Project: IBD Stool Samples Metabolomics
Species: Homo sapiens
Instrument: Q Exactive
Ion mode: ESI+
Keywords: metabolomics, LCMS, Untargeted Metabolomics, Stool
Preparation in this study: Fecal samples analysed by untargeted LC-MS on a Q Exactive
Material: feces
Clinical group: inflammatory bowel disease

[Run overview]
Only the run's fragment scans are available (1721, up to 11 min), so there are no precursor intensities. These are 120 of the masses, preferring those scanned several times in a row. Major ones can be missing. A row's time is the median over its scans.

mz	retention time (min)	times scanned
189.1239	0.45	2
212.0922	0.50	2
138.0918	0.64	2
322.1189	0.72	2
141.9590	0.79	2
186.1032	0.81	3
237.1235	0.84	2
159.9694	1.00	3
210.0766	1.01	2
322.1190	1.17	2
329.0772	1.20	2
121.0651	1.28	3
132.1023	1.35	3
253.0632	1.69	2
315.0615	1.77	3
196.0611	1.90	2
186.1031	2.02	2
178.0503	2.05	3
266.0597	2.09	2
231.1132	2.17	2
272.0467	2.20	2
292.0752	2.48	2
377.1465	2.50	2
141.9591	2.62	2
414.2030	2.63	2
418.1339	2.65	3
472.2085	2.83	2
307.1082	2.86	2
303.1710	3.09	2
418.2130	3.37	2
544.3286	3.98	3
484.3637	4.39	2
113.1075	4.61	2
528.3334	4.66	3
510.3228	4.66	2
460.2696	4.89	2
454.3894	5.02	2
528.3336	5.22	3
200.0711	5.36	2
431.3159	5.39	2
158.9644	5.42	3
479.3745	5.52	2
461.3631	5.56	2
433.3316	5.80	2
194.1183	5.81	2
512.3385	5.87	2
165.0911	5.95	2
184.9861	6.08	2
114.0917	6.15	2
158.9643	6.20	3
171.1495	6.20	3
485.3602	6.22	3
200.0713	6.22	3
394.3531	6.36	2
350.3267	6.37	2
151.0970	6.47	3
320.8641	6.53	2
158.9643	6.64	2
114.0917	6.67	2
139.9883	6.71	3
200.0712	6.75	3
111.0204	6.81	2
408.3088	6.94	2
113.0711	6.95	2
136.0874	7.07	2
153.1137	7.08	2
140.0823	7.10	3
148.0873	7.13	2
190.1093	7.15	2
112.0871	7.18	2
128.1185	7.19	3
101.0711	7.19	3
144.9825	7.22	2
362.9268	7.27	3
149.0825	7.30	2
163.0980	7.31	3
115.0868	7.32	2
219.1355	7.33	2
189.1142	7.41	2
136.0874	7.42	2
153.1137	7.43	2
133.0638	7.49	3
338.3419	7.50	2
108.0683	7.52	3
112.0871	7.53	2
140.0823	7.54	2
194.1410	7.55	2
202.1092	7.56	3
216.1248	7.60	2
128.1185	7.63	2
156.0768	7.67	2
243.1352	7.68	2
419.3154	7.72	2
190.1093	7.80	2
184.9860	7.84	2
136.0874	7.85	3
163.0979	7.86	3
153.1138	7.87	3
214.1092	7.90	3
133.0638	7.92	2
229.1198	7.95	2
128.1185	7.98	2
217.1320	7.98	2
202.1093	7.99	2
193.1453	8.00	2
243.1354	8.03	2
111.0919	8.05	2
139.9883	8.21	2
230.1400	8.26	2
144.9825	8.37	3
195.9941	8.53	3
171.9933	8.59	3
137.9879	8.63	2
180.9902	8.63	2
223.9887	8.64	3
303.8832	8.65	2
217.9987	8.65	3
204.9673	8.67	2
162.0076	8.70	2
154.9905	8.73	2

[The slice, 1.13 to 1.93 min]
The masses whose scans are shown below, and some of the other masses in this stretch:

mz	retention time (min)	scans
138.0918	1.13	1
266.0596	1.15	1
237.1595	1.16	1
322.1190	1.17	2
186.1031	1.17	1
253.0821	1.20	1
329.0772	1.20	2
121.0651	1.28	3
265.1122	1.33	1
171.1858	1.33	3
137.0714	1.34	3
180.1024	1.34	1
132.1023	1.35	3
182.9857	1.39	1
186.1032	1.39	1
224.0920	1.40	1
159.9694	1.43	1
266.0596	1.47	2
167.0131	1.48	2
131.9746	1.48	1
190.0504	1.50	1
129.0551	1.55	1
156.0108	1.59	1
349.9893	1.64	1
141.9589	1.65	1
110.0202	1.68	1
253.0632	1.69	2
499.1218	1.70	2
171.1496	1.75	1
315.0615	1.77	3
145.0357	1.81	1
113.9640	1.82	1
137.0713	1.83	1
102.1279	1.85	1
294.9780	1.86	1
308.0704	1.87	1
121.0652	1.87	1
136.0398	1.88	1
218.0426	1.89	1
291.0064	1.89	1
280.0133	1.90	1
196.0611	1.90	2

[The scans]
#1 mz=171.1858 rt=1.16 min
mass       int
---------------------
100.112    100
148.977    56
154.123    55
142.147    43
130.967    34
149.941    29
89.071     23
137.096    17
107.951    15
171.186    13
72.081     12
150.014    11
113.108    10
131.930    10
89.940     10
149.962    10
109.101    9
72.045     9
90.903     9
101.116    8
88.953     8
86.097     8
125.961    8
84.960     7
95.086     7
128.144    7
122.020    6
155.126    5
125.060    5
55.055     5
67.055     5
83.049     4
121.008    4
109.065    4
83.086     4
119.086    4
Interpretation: Likely formula C10H22N2 ([M+H]+, ion C10H23N2+). Some main peaks are unassigned, so the spectrum may be mixed.

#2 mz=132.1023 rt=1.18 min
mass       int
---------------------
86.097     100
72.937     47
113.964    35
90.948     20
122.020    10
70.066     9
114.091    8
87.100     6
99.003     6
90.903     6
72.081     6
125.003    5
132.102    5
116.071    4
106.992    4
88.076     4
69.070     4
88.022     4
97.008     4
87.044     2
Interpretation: Likely formula C6H13NO2 ([M+H]+, ion C6H14NO2+).

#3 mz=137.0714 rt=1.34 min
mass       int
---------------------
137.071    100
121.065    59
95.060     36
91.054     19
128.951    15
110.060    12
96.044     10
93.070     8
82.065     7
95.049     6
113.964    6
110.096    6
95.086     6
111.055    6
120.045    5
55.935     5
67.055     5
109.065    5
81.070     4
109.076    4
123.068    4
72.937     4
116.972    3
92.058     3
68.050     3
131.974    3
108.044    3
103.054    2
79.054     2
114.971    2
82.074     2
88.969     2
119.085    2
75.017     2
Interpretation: Ion formula C7H9N2O+; adduct and structure open.

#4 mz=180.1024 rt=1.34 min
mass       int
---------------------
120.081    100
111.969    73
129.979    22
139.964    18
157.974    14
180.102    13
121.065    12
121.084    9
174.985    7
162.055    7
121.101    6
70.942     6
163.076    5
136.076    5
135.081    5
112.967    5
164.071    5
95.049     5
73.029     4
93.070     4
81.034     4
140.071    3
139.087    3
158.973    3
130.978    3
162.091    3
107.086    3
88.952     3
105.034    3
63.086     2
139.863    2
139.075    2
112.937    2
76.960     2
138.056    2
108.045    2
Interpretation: Best structure, with high confidence: Methyl l-phenylalaninate, COC(=O)C(N)Cc1ccccc1 (C10H13NO2, [M+H]+).

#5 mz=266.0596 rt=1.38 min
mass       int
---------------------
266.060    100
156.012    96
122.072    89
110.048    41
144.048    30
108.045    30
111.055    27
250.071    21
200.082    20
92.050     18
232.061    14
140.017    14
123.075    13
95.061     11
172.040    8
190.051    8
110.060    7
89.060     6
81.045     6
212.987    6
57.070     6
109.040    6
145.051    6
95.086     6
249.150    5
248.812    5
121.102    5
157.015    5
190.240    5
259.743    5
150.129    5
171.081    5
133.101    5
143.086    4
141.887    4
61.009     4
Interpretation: [M+H]+ of C11H11N3O3S; a weak lead is 5-Hydroxysulfapyridine, Nc1ccc(S(=O)(=O)Nc2ccc(O)cn2)cc1 or something close to it. Likely class: Benzene and substituted derivatives.
Chance of each structure for C11H11N3O3S [M+H]+: 0.18 5-Hydroxysulfapyridine, Nc1ccc(S(=O)(=O)Nc2ccc(O)cn2)cc1 | 0.03 Nc1ccc(S(=O)(=O)Nc2ncccc2O)cc1 (in silico) | 0.79 not listed
Annotated peaks: 266.060: precursor | 200.082: C11H10N3O+ (loss of H2O2S) | 190.051: C10H8NO3+ (loss of CH4N2S) | 172.040: C10H6NO2+ (loss of CH6N2OS) | 156.012: C6H6NO2S+ | 140.017: C6H6NOS+ | 122.072: C6H8N3+ | 111.055: C5H7N2O+ | 110.060: C6H8NO+ | 110.048: C5H6N2O+• | 109.040: C5H5N2O+ | 108.045: C6H6NO+ | 95.061: C5H7N2+ | 92.050: C6H6N+ | 81.045: C4H5N2+

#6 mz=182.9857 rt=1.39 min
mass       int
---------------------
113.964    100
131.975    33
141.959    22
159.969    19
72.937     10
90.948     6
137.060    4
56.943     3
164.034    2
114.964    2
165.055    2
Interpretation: Likely inorganic or metal-containing ion.

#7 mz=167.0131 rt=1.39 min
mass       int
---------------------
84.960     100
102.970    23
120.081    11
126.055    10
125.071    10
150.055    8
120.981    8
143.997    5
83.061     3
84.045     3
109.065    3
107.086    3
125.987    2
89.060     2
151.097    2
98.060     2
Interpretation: Likely calcium adduct ion: CaC5H7N2O2+.

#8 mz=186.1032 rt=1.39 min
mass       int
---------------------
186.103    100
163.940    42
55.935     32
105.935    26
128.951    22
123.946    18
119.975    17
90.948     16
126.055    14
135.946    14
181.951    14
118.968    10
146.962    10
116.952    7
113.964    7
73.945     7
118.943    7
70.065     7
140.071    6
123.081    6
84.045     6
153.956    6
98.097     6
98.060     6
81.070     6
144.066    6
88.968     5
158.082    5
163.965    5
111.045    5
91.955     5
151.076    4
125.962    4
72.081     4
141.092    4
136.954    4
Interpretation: By mass alone: 123.081 C8H11O+, 98.097 C6H12N+, 81.070 C6H9+, 72.081 C4H10N+, 70.065 C4H8N+. Often a marker: 70.065 (proline immonium); isomers are possible.

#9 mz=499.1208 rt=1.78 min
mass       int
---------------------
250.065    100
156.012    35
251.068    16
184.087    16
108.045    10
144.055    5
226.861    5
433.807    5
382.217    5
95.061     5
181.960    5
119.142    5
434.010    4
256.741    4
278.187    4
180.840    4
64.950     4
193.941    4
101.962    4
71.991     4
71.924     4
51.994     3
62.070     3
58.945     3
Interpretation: Ion formula C22H23N6O4S2+; adduct and structure open.
Annotated peaks: 156.012: C6H6NO2S+ | 144.055: C8H6N3+ | 108.045: C6H6NO+ | 95.061: C5H7N2+

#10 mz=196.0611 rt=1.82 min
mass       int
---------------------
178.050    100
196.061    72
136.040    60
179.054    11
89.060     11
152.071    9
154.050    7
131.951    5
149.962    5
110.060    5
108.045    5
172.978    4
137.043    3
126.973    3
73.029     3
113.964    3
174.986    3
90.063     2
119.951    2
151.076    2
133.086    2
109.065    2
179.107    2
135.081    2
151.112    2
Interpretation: Tentative: N-Acetyl Mesalazine (C9H9NO4, [M+H]+), O=C(O)c1cc(NC(C)=O)ccc1O, or a close isomer. Compound class: Benzenoids / Benzene and substituted derivatives.
Annotated peaks: 196.061: precursor | 178.050: C9H8NO3+ (loss of H2O) | 154.050: C7H8NO3+ (loss of C2H2O) | 152.071: C8H10NO2+ (loss of CO2) | 136.040: C7H6NO2+ (loss of C2H4O2) | 108.045: C6H6NO+ (loss of C3H4O3)

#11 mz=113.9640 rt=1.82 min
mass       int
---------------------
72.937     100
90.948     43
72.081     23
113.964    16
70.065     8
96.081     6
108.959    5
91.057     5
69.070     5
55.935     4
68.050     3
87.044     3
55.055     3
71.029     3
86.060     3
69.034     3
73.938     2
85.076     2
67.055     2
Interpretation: Likely iron adduct ion: FeC2H4NO+.

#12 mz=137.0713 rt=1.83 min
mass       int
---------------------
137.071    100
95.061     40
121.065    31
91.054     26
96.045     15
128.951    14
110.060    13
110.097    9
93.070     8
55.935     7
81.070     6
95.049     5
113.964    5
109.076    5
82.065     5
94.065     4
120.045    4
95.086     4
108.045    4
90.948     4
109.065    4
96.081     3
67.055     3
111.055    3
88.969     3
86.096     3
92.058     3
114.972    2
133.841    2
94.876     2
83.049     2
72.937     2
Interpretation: Ion formula C7H9N2O+; adduct and structure open.

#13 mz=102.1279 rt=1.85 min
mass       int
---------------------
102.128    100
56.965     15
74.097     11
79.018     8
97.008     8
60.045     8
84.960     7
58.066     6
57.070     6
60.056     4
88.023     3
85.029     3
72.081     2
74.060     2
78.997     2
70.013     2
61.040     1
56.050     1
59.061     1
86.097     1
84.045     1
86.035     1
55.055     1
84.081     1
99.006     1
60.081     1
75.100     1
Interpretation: Tentative composition C6H16N+.

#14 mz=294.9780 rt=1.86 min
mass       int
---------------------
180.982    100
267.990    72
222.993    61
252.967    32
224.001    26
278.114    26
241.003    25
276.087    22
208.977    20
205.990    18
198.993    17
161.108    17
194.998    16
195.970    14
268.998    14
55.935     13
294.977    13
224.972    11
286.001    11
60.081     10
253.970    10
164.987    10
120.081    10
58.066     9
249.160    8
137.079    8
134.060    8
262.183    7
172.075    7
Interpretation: Likely iron adduct ion: FeC10H9NO6+.

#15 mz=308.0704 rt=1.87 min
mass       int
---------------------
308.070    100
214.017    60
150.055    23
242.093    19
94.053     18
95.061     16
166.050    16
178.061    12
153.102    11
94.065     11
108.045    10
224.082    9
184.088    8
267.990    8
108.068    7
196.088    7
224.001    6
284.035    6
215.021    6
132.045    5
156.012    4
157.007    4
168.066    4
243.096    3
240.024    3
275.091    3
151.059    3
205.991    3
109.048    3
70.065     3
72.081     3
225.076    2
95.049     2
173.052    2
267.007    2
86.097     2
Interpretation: Likely formula C13H13N3O4S ([M+H]+, ion C13H14N3O4S+). Likely class: Benzene and substituted derivatives.
Chance of each structure for C13H13N3O4S [M+H]+: 0.22 O=C(CO)Nc1ccc(S(=O)(=O)Nc2ccccn2)cc1 (in silico) | 0.78 not listed
Annotated peaks: 308.070: precursor | 242.093: C13H12N3O2+ (loss of H2O2S) | 224.082: C13H10N3O+ | 214.017: C8H8NO4S+ (loss of C5H6N2) | 196.088: C12H10N3+ | 184.088: C11H10N3+ | 178.061: C8H8N3O2+ | 168.066: C8H10NO3+ | 166.050: C8H8NO3+ | 157.007: C5H5N2O2S+ | 156.012: C6H6NO2S+ | 150.055: C8H8NO2+ | 132.045: C8H6NO+ | 108.068: C6H8N2+• | 108.045: C6H6NO+ | 95.061: C5H7N2+ | 95.049: C6H7O+ | 94.065: C6H8N+ | 94.053: C5H6N2+• | 70.065: C4H8N+

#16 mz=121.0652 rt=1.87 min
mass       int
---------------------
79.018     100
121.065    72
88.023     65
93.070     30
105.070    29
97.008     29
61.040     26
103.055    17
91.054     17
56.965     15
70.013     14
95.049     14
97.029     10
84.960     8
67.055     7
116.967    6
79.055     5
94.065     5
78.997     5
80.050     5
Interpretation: Ion formula C8H9O+; adduct and structure open.

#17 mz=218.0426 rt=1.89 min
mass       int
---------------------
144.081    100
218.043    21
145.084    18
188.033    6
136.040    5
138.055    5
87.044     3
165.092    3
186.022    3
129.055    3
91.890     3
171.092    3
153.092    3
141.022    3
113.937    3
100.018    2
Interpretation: Appears at about the same time as scan 10, and together they fit one molecule, C9H9NO4, as [M+H]+ there and [M+Na]+ here. That would make the ion C9H9NNaO4+.

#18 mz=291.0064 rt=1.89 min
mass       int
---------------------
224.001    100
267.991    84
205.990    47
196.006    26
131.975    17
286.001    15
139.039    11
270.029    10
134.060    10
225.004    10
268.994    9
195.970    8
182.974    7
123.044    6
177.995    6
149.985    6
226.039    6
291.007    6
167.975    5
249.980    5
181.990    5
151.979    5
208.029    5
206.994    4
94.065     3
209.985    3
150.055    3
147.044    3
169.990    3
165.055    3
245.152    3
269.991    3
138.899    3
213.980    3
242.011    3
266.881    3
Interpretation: Unknown.

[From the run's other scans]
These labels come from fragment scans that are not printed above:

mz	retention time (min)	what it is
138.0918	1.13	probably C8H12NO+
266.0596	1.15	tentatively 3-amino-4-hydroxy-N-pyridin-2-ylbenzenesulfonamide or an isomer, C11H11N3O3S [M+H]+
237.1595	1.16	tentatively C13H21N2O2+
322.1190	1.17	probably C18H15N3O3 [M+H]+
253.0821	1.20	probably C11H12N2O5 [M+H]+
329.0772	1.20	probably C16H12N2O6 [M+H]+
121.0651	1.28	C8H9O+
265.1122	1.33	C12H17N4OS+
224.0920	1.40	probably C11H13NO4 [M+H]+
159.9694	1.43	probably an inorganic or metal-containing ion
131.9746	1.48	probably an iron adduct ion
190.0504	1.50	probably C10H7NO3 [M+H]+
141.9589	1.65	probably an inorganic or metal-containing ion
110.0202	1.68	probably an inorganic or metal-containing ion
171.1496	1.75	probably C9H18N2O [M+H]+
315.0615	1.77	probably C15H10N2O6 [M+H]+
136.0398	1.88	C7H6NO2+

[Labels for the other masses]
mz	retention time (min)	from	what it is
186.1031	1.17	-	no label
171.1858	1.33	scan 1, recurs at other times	probably C10H22N2 [M+H]+ (the spectrum may be mixed) (perhaps background, or a peak's tail)
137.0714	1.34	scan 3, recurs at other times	probably C7H9N2O+ (perhaps background, or a peak's tail)
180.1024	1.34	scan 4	likely Methyl l-phenylalaninate, C10H13NO2 [M+H]+
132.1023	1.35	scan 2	probably C6H13NO2 [M+H]+
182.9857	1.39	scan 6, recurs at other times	probably an inorganic or metal-containing ion (perhaps background, or a peak's tail)
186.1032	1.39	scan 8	no label
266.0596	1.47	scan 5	tentatively 5-Hydroxysulfapyridine or an isomer, C11H11N3O3S [M+H]+
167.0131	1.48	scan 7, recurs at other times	probably a calcium adduct ion (perhaps background, or a peak's tail)
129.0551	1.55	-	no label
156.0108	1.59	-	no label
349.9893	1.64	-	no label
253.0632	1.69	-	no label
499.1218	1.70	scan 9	C22H23N6O4S2+
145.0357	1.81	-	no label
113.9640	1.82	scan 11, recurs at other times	probably an iron adduct ion (perhaps background, or a peak's tail)
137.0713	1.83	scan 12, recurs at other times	probably C7H9N2O+ (perhaps background, or a peak's tail)
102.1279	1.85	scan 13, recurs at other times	tentatively C6H16N+ (perhaps background, or a peak's tail)
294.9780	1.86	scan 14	probably an iron adduct ion
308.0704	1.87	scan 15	probably C13H13N3O4S [M+H]+
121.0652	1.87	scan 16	probably C8H9O+
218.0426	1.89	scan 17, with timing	probably [M+Na]+ of the molecule that gives 196.0611 (tentatively N-Acetyl Mesalazine or an isomer)
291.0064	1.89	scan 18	no label
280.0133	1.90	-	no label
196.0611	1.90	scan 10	tentatively N-Acetyl Mesalazine or an isomer, C9H9NO4 [M+H]+

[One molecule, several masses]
- At 1.90 min, 2 masses probably come from one molecule, tentatively N-Acetyl Mesalazine or an isomer (C9H9NO4): 196.0611 [M+H]+ and 218.0426 [M+Na]+.